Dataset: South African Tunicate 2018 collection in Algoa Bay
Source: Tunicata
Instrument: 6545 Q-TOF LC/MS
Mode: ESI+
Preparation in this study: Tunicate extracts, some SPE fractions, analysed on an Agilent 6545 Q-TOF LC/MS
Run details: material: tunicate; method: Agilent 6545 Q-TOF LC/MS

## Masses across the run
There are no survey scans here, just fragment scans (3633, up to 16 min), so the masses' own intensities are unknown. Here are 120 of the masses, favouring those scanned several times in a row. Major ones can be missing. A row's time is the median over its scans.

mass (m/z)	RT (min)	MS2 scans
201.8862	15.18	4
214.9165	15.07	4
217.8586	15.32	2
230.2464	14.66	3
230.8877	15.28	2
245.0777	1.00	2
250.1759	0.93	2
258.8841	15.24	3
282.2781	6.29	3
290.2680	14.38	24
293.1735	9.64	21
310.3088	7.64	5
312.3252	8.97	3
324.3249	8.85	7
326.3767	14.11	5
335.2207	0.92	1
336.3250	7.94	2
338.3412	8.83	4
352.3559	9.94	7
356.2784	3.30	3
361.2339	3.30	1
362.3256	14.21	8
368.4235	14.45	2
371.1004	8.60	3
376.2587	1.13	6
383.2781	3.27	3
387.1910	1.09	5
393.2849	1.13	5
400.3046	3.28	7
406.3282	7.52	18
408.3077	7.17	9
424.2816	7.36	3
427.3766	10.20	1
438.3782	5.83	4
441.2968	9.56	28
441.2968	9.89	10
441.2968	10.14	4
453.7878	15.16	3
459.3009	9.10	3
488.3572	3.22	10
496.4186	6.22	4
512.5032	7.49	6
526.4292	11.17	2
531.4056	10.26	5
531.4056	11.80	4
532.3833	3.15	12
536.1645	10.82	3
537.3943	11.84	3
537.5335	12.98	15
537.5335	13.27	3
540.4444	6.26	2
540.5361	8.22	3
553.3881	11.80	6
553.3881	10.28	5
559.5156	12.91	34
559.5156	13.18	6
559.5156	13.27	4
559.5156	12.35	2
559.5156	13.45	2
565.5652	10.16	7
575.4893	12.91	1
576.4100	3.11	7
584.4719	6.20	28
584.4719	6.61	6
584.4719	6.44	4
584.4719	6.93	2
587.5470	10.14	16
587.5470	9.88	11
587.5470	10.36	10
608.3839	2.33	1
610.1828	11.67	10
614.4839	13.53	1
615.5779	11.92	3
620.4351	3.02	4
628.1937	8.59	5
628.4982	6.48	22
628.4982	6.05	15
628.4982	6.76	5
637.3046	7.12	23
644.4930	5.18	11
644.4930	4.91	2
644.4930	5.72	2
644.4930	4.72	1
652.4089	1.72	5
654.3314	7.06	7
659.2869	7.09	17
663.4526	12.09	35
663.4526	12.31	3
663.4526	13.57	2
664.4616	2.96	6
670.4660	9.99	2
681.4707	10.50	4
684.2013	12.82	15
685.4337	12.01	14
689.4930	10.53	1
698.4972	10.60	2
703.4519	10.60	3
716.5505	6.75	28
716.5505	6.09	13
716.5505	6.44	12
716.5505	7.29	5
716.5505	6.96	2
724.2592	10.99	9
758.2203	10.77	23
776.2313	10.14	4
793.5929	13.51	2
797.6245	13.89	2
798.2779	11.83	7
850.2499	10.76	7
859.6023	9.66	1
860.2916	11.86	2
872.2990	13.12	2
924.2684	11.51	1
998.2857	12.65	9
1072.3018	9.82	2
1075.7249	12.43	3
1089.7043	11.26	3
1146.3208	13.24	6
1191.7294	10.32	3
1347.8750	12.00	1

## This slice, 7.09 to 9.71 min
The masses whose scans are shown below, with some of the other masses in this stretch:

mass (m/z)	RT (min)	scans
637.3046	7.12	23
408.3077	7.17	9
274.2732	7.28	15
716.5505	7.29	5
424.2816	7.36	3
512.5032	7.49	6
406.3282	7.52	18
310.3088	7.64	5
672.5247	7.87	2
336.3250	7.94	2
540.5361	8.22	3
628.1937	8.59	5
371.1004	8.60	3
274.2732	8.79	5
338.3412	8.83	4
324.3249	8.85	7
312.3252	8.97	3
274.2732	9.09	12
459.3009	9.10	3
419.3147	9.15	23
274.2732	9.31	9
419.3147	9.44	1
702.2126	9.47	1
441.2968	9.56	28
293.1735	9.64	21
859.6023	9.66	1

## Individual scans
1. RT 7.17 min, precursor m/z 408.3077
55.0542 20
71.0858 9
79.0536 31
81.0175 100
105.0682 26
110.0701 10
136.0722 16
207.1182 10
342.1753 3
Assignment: Low-mass fragments fit 79.0536 C6H7+, 71.0858 C5H11+, 55.0542 C4H7+.

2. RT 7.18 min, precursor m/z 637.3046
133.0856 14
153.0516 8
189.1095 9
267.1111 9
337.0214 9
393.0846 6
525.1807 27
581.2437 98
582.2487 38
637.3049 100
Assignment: Tentative composition C23H46N6NaO13+. A better scan would help confirm this.

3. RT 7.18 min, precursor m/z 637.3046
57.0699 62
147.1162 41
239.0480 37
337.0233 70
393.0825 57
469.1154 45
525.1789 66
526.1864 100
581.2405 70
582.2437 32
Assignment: Tentative composition C23H46N6NaO13+. (p = 0.90). Likely class: Organooxygen compounds.
Annotated peaks:
  57.0699 = C4H9+
  147.1162 = C11H15+
  469.1154 = C11H22N6NaO13+
  525.1789 = C15H30N6NaO13+
  581.2405 = C19H38N6NaO13+ (C4H8 lost)

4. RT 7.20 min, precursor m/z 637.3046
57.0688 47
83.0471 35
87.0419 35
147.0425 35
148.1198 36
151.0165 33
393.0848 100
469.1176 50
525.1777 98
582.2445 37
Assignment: Tentative composition C23H46N6NaO13+. (p = 0.66). Likely class: Organooxygen compounds.
Ranked candidates for C23H46N6O13 [M+Na]+:
  Neomycin, NCC1OC(OC2C(CO)OC(OC3C(O)C(N)CC(N)C3OC3OC(CN)C(O)C(O)C3N)C2O)C(N)C(O)C1O (0.24)
  something else (0.76)
Annotated peaks:
  83.0471 = C3H8NaO+
  525.1777 = C15H30N6NaO13+

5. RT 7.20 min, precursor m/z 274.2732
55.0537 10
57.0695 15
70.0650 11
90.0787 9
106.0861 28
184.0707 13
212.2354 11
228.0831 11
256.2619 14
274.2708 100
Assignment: Ranked ion formulas (unconfirmed): C16H36NO2+ 0.87. The first would be C16H35NO2 as [M+H]+. If C16H36NO2+: assigned product ions: 256.2619 C16H34NO+, 106.0861 C4H12NO2+, 70.0650 C4H8N+, 57.0695 C4H9+, 55.0537 C4H7+. Precursor loses H2O to 256.2619.

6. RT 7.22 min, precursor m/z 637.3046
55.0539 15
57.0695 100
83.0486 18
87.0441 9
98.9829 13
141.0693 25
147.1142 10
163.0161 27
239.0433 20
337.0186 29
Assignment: Tentatively Neomycin, NCC1OC(OC2C(CO)OC(OC3C(O)C(N)CC(N)C3OC3OC(CN)C(O)C(O)C3N)C2O)C(N)C(O)C1O or a related isomer (C23H46N6O13, [M+Na]+). A better scan would help confirm this. (p = 0.57).
Annotated peaks:
  55.0539 = C4H7+
  57.0695 = C4H9+
  83.0486 = C5H7O+
  87.0441 = C4H7O2+
  141.0693 = C11H9+

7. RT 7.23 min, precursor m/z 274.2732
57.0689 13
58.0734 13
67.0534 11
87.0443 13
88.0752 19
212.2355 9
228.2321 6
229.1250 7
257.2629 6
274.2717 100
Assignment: Precursor loses C2H6O to 228.2321. Low-mass fragments fit 88.0752 C4H10NO+, 67.0534 C5H7+, 57.0689 C4H9+.

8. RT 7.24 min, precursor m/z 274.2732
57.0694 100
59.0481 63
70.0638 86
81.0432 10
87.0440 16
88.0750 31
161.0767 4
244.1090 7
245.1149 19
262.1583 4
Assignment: Ion formula C16H36NO2+; adduct and structure open. A better scan would help confirm this.

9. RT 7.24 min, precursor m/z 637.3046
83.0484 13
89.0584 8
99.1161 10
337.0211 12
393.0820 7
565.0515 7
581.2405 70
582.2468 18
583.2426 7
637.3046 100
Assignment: Tentative composition C23H46N6NaO13+. A better scan would help confirm this. (p = 0.82).
Annotated peaks:
  83.0484 = C5H7O+
  99.1161 = C7H15+
  581.2405 = C19H38N6NaO13+ (C4H8 lost)
  637.3046 = C23H46N6NaO13+ (precursor)

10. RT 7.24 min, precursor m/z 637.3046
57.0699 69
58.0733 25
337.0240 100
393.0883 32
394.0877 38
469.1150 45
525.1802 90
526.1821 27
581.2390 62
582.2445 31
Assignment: Tentative composition C23H46N6NaO13+. A better scan would help confirm this. (p = 0.87).
Annotated peaks:
  57.0699 = C4H9+
  469.1150 = C11H22N6NaO13+
  581.2390 = C19H38N6NaO13+ (C4H8 lost)

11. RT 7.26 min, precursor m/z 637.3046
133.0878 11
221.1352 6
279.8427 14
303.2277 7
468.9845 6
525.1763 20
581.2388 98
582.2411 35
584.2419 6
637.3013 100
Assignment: Tentative composition C23H46N6NaO13+. A better scan would help confirm this. (p = 0.85).
Annotated peaks:
  133.0878 = C9H11N+•
  221.1352 = C6H17N6O3+
  525.1763 = C15H30N6NaO13+
  581.2388 = C19H38N6NaO13+ (C4H8 lost)
  637.3013 = C23H46N6NaO13+ (precursor)

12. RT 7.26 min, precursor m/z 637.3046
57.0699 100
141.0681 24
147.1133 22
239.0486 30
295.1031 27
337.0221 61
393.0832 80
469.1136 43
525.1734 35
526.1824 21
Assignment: [M+Na]+ of C23H46N6O13; probably Neomycin, NCC1OC(OC2C(CO)OC(OC3C(O)C(N)CC(N)C3OC3OC(CN)C(O)C(O)C3N)C2O)C(N)C(O)C1O or a near isomer. A better scan would help confirm this. (p = 0.80).
Ranked candidates for C23H46N6O13 [M+Na]+:
  Neomycin, NCC1OC(OC2C(CO)OC(OC3C(O)C(N)CC(N)C3OC3OC(CN)C(O)C(O)C3N)C2O)C(N)C(O)C1O (0.40)
  something else (0.60)
Annotated peaks:
  57.0699 = C4H9+
  147.1133 = C6H15N2O2+
  469.1136 = C11H22N6NaO13+
  525.1734 = C15H30N6NaO13+

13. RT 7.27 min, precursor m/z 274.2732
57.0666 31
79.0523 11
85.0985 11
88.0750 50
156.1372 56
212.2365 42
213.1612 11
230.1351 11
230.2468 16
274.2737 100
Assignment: Tentative composition C16H36NO2+.

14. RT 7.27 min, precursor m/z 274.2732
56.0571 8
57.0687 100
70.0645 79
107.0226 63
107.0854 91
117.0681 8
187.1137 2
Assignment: Tentative composition C16H36NO2+. A better scan would help confirm this. (p = 0.90).
Annotated peaks:
  70.0645 = C4H8N+
  107.0854 = C8H11+

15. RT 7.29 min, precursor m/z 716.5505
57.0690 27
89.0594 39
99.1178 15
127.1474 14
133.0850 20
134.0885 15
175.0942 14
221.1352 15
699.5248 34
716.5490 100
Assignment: C36H78NO12+; most likely C36H74O12 as [M+NH4]+. No structure assigned. (p = 0.74).
Ranked candidates for C36H74O12 [M+NH4]+:
  CCCCCCCCCCCCCCOCCOCCOCCOCCOCCOCCOCCOCCOCCOCCOCCO (0.17)
  CCCCCCCCCCCCOCCCCOCCOCCOCCOCCOCCOCCOCCOCCOCCOCCO (0.03)
  something else (0.80)
Annotated peaks:
  57.0690 = C4H9+
  89.0594 = C4H9O2+
  127.1474 = C9H19+
  133.0850 = C6H13O3+
  699.5248 = C36H75O12+ (NH3 lost)
  716.5490 = C36H78NO12+ (precursor)

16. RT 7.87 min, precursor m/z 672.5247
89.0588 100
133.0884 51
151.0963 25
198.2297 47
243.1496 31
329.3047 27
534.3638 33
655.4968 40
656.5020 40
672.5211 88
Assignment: Tentative composition C34H74NO11+. (p = 0.74).
Annotated peaks:
  89.0588 = C4H9O2+
  151.0963 = C6H15O4+
  329.3047 = C20H41O3+
  655.4968 = C34H71O11+ (NH3 lost)
  672.5211 = C34H74NO11+ (precursor)

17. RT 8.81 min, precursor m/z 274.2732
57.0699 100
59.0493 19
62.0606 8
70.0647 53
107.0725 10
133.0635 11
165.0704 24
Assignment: Ion formula C16H36NO2+; adduct and structure open. (p = 0.99).
Ranked candidates:
  Lauryldiethanolamine, CCCCCCCCCCCCN(CCO)CCO as [M+H]+ (0.21)
  2-[2-ethyldecyl(2-hydroxyethyl)amino]ethanol, CCCCCCCCC(CC)CN(CCO)CCO as [M+H]+ (0.05)
  Palmitic acid, CCCCCCCCCCCCCCCC(=O)O as [M+NH4]+ (0.04)
  something else (0.70)
Annotated peaks:
  57.0699 = C4H9+
  59.0493 = C3H7O+
  62.0606 = C2H8NO+
  70.0647 = C4H8N+

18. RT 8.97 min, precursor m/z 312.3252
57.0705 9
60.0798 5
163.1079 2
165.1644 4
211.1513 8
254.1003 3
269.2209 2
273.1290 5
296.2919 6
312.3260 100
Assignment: Tentative composition C20H42NO+.

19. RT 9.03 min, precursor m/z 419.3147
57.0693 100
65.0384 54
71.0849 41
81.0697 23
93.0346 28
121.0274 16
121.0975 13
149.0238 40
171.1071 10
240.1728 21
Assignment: Tentative: Diisononyl phthalate (C26H42O4, [M+H]+), CC(C)CCCCCCOC(=O)c1ccccc1C(=O)OCCCCCCC(C)C, or a close isomer.
Annotated peaks:
  57.0693 = C4H9+
  65.0384 = C5H5+
  71.0849 = C5H11+
  121.0274 = C7H5O2+
  149.0238 = C8H5O3+

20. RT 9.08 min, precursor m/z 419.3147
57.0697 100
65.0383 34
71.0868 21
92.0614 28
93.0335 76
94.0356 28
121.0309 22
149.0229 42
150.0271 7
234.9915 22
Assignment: Tentative: Diisononyl phthalate (C26H42O4, [M+H]+), C(CCCOC(=O)c1ccccc1C(=O)OCCCCCCC(C)C)CCC(C)C, or a close isomer.
Annotated peaks:
  57.0697 = C4H9+
  65.0383 = C5H5+
  93.0335 = C6H5O+
  149.0229 = C8H5O3+

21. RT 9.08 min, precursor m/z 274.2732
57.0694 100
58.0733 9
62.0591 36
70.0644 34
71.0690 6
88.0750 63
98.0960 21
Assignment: Ion formula C16H36NO2+; adduct and structure open. (p = 0.99).
Annotated peaks:
  57.0694 = C4H9+

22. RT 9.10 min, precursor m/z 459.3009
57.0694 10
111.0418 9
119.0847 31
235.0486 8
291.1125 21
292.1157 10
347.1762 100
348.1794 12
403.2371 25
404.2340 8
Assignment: C28H44O3P+; most likely C28H43O3P as [M+H]+. No structure assigned. A better scan would help confirm this. (p = 0.82).
Ranked candidates for C28H43O3P [M+H]+:
  bis(2,4-ditert-butylphenyl) hydrogen phosphite, CC(C)(C)c1ccc(OP(O)Oc2ccc(C(C)(C)C)cc2C(C)(C)C)c(C(C)(C)C)c1 (0.40)
  bis(3,5-ditert-butylphenyl) hydrogen phosphite, CC(C)(C)c1cc(OP(O)Oc2cc(C(C)(C)C)cc(C(C)(C)C)c2)cc(C(C)(C)C)c1 (0.03)
  bis(3,4-ditert-butylphenyl) hydrogen phosphite, CC(C)(C)c1ccc(OP(O)Oc2ccc(C(C)(C)C)c(C(C)(C)C)c2)cc1C(C)(C)C (0.03)
  something else (0.54)
Annotated peaks:
  57.0694 = C4H9+
  119.0847 = C9H11+
  347.1762 = C20H28O3P+
  403.2371 = C24H36O3P+ (C4H8 lost)

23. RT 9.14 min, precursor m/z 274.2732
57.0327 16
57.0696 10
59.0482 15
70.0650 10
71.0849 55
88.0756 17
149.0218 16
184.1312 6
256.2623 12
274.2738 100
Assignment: C16H36NO2+; most likely C16H35NO2 as [M+H]+. No structure assigned. (p = 0.80).
Annotated peaks:
  57.0327 = C3H5O+
  57.0696 = C4H9+
  59.0482 = C3H7O+
  70.0650 = C4H8N+
  71.0849 = C5H11+
  88.0756 = C4H10NO+
  256.2623 = C16H34NO+ (H2O lost)
  274.2738 = C16H36NO2+ (precursor)

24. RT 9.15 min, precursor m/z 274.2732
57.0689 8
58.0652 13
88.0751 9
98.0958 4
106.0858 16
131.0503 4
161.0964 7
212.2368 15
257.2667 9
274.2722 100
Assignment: C16H36NO2+; most likely C16H35NO2 as [M+H]+. No structure assigned. (p = 0.95).
Ranked candidates:
  Lauryldiethanolamine, CCCCCCCCCCCCN(CCO)CCO as [M+H]+ (0.26)
  Palmitic acid, CCCCCCCCCCCCCCCC(=O)O as [M+NH4]+ (0.06)
  2-[2-(dodecylamino)ethoxy]ethanol, CCCCCCCCCCCCNCCOCCO as [M+H]+ (0.03)
  something else (0.65)
Annotated peaks:
  57.0689 = C4H9+
  58.0652 = C3H8N+
  88.0751 = C4H10NO+
  98.0958 = C6H12N+
  106.0858 = C4H12NO2+
  212.2368 = C14H30N+ (C2H6O2 lost)
  274.2722 = C16H36NO2+ (precursor)

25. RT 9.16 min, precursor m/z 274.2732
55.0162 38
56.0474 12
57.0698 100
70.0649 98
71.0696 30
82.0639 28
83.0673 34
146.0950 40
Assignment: C16H36NO2+; most likely C16H35NO2 as [M+H]+. No structure assigned. (p = 0.95).
Ranked candidates:
  Lauryldiethanolamine, CCCCCCCCCCCCN(CCO)CCO as [M+H]+ (0.45)
  Ethyl myristate, CCCCCCCCCCCCCC(=O)OCC as [M+NH4]+ (0.16)
  Butyl laurate, CCCCCCCCCCCC(=O)OCCCC as [M+NH4]+ (0.04)
  something else (0.35)
Annotated peaks:
  57.0698 = C4H9+
  70.0649 = C4H8N+

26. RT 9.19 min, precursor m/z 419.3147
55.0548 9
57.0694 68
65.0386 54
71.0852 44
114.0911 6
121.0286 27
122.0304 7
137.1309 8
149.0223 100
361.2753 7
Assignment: Level 2: Diisononyl phthalate | C26H42O4 | [M+H]+ | CC(C)CCCCCCOC(=O)c1ccccc1C(=O)OCCCCCCC(C)C Stereochemistry is not determined.
Annotated peaks:
  57.0694 = C4H9+
  65.0386 = C5H5+
  71.0852 = C5H11+
  121.0286 = C7H5O2+
  149.0223 = C8H5O3+

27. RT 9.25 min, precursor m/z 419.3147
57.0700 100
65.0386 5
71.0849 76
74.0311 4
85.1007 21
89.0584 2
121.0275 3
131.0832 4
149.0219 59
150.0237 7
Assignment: Diisononyl phthalate, C26H42O4, [M+H]+, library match (level 2). SMILES CC(C)CCCCCCOC(=O)c1ccccc1C(=O)OCCCCCCC(C)C The isomer Maxacalcitol (C=C1C(=CC=C2CCCC3(C)C2CCC3C(C)OCCC(C)(C)O)CC(O)CC1O) fits about as well.
Annotated peaks:
  57.0700 = C4H9+
  65.0386 = C5H5+
  71.0849 = C5H11+
  85.1007 = C6H13+

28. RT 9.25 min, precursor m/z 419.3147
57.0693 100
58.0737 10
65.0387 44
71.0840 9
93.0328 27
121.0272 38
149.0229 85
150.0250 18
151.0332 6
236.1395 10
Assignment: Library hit: Diisononyl phthalate; C26H42O4; [M+H]+; CC(C)CCCCCCOC(=O)c1ccccc1C(=O)OCCCCCCC(C)C. No standard was run, so an isomer is possible.
Annotated peaks:
  57.0693 = C4H9+
  65.0387 = C5H5+
  93.0328 = C6H5O+
  149.0229 = C8H5O3+

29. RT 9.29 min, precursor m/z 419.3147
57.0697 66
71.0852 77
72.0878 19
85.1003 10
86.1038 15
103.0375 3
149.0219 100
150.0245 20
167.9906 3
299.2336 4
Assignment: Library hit: Diisononyl phthalate; C26H42O4; [M+H]+; C(CCCC(C)C)CCOC(=O)c1ccccc1C(=O)OCCCCCCC(C)C. Isomers are not excluded.
Annotated peaks:
  57.0697 = C4H9+
  71.0852 = C5H11+
  85.1003 = C6H13+

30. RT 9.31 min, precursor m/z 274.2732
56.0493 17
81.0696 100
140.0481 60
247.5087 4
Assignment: Tentative composition C16H36NO2+. A better scan would help confirm this. (p = 0.88).
Ranked candidates:
  Methyl pentadecanoate, CCCCCCCCCCCCCCC(=O)OC as [M+NH4]+ (0.23)
  Lauryldiethanolamine, CCCCCCCCCCCCN(CCO)CCO as [M+H]+ (0.10)
  something else (0.67)
Annotated peaks:
  56.0493 = C3H6N+
  81.0696 = C6H9+

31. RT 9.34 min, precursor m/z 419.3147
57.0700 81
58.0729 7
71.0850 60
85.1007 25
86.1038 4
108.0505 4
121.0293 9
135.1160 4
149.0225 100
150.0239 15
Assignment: Putatively Diisononyl phthalate (C26H42O4, [M+H]+): CC(C)CCCCCCOC(=O)c1ccccc1C(=O)OCCCCCCC(C)C Ambiguous: Maxacalcitol (C=C1C(=CC=C2CCCC3(C)C2CCC3C(C)OCCC(C)(C)O)CC(O)CC1O) fits too.
Annotated peaks:
  57.0700 = C4H9+
  71.0850 = C5H11+
  85.1007 = C6H13+
  121.0293 = C7H5O2+
  149.0225 = C8H5O3+

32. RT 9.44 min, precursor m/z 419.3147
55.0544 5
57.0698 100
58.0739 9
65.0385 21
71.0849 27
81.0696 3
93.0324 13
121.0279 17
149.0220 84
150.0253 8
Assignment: C26H43O4+; most likely C26H42O4 as [M+H]+. No structure assigned. (p = 0.87). Likely class: Benzene and substituted derivatives. A better scan would help confirm this.
Ranked candidates for C26H42O4 [M+H]+:
  Diisononyl phthalate, CC(C)CCCCCCOC(=O)c1ccccc1C(=O)OCCCCCCC(C)C (0.20)
  Bis(3,5,5-trimethylhexyl) phthalate, CC(CCOC(=O)c1ccccc1C(=O)OCCC(C)CC(C)(C)C)CC(C)(C)C (0.07)
  CC(C)CCCCCCCCOC(=O)c1ccccc1C(=O)OCCCCC(C)C (0.07)
  CC(C)CCCCCCCOC(=O)c1ccccc1C(=O)OCCCCCC(C)C (0.05)
  Octyl decyl phthalate, CCCCCCCCCCOC(=O)c1ccccc1C(=O)OCCCCCCCC (0.04)
  something else (0.57)
Annotated peaks:
  55.0544 = C4H7+
  57.0698 = C4H9+
  65.0385 = C5H5+
  71.0849 = C5H11+
  121.0279 = C7H5O2+

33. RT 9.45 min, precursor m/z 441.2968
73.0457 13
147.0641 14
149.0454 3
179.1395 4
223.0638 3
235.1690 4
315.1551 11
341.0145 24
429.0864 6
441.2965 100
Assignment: Likely siloxane background ion. (p = 0.95)

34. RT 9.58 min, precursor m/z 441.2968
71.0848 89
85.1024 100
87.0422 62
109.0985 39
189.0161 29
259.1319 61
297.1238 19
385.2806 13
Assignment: C26H42NaO4+; most likely C26H42O4 as [M+Na]+. No structure assigned. A better scan would help confirm this. (p = 0.76).
Ranked candidates for C26H42O4 [M+Na]+:
  Diisononyl phthalate, CC(C)CCCCCCOC(=O)c1ccccc1C(=O)OCCCCCCC(C)C (0.35)
  bis(2-ethylheptyl) benzene-1,2-dicarboxylate, CCCCCC(CC)COC(=O)c1ccccc1C(=O)OCC(CC)CCCCC (0.06)
  Bis(3,5,5-trimethylhexyl) phthalate, CC(CCOC(=O)c1ccccc1C(=O)OCCC(C)CC(C)(C)C)CC(C)(C)C (0.06)
  something else (0.53)
Annotated peaks:
  71.0848 = C5H11+
  189.0161 = C8H6NaO4+
  259.1319 = C16H19O3+

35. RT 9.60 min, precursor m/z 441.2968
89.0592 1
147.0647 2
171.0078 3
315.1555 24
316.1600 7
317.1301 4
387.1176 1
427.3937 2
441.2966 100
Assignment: Tentatively Diisononyl phthalate, CC(C)CCCCCCOC(=O)c1ccccc1C(=O)OCCCCCCC(C)C or a related isomer (C26H42O4, [M+Na]+). (p = 0.50).
Annotated peaks:
  147.0647 = C6H11O4+
  315.1555 = C17H24NaO4+
  441.2966 = C26H42NaO4+ (precursor)

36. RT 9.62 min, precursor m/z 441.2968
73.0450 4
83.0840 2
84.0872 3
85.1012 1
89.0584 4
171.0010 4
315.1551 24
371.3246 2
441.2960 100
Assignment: Tentatively Diisononyl phthalate, CC(C)CCCCCCOC(=O)c1ccccc1C(=O)OCCCCCCC(C)C or a related isomer (C26H42O4, [M+Na]+). A better scan would help confirm this. (p = 0.69).
Ranked candidates for C26H42O4 [M+Na]+:
  Diisononyl phthalate, CC(C)CCCCCCOC(=O)c1ccccc1C(=O)OCCCCCCC(C)C (0.46)
  Bis(3,5,5-trimethylhexyl) phthalate, CC(CCOC(=O)c1ccccc1C(=O)OCCC(C)CC(C)(C)C)CC(C)(C)C (0.11)
  bis(2,4-dimethylheptyl) benzene-1,2-dicarboxylate, CCCC(C)CC(C)COC(=O)c1ccccc1C(=O)OCC(C)CC(C)CCC (0.07)
  Dinonyl phthalate, CCCCCCCCCOC(=O)c1ccccc1C(=O)OCCCCCCCCC (0.05)
  Di(2,6-dimethyl-4-heptyl) phthalate, CC(C)CC(CC(C)C)OC(=O)c1ccccc1C(=O)OC(CC(C)C)CC(C)C (0.04)
  something else (0.27)
Annotated peaks:
  85.1012 = C6H13+
  315.1551 = C17H24NaO4+
  441.2960 = C26H42NaO4+ (precursor)

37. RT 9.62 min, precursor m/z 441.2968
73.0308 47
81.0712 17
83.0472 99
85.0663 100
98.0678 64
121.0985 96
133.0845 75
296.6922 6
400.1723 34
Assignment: Tentative composition C26H42NaO4+.

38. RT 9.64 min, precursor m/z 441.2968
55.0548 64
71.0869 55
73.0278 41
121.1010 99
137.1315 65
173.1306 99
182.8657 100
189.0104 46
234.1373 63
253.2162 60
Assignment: Ion formula C26H42NaO4+; adduct and structure open. A better scan would help confirm this. (p = 0.92).
Ranked candidates for C26H42O4 [M+Na]+:
  Diisononyl phthalate, CC(C)CCCCCCOC(=O)c1ccccc1C(=O)OCCCCCCC(C)C (0.37)
  Dinonyl phthalate, CCCCCCCCCOC(=O)c1ccccc1C(=O)OCCCCCCCCC (0.05)
  CCCCCCCCCOC(=O)c1ccccc1C(=O)OCC(C)CCC(C)CC (0.04)
  CCCCC(CC)CCOC(=O)c1ccccc1C(=O)OCC(C)CCC(C)CC (0.03)
  2-O-(4-methyloctyl) 1-O-nonyl benzene-1,2-dicarboxylate, CCCCCCCCCOC(=O)c1ccccc1C(=O)OCCCC(C)CCCC (0.03)
  something else (0.48)
Annotated peaks:
  55.0548 = C4H7+
  73.0278 = C3H5O2+
  121.1010 = C9H13+
  137.1315 = C10H17+
  253.2162 = C16H29O2+

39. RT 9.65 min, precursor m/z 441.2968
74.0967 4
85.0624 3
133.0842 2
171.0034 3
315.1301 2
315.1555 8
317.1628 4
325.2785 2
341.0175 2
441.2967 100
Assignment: Tentatively Diisononyl phthalate, CC(C)CCCCCCOC(=O)c1ccccc1C(=O)OCCCCCCC(C)C or a related isomer (C26H42O4, [M+Na]+).

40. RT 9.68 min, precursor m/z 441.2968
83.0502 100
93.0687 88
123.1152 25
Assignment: Tentative composition C26H42NaO4+. A better scan would help confirm this.

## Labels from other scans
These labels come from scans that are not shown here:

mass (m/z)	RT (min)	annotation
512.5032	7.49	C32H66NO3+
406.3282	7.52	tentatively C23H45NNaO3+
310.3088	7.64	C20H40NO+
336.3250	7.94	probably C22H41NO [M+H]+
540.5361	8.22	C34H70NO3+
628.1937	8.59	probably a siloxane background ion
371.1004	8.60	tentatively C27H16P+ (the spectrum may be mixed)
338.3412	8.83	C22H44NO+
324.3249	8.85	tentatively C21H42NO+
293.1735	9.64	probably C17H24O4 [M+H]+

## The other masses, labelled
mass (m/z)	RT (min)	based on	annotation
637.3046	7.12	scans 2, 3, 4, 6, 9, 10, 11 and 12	likely Neomycin or an isomer, C23H46N6O13 [M+Na]+
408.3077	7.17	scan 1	unlabelled
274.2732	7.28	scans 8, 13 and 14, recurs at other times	probably C16H36NO2+ (perhaps background, or a peak's tail)
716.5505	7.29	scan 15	probably C36H74O12 [M+NH4]+
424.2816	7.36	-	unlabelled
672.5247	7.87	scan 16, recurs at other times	tentatively C34H74NO11+ (perhaps background, or a peak's tail)
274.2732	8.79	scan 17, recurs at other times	C16H36NO2+ (perhaps background, or a peak's tail)
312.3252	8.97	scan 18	tentatively C20H42NO+
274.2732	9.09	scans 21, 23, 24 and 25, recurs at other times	probably C16H35NO2 [M+H]+ (perhaps background, or a peak's tail)
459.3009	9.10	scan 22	probably C28H43O3P [M+H]+
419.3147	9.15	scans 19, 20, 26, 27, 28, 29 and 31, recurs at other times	putatively Diisononyl phthalate or an isomer, C26H42O4 [M+H]+, usually a lab contaminant (perhaps background, or a peak's tail)
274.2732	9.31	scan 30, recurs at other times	tentatively C16H36NO2+ (perhaps background, or a peak's tail)
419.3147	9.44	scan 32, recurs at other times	probably C26H42O4 [M+H]+ (perhaps background, or a peak's tail)
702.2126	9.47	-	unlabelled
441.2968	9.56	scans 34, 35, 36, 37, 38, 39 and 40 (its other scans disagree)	tentatively Diisononyl phthalate or an isomer, C26H42O4 [M+Na]+, usually a lab contaminant
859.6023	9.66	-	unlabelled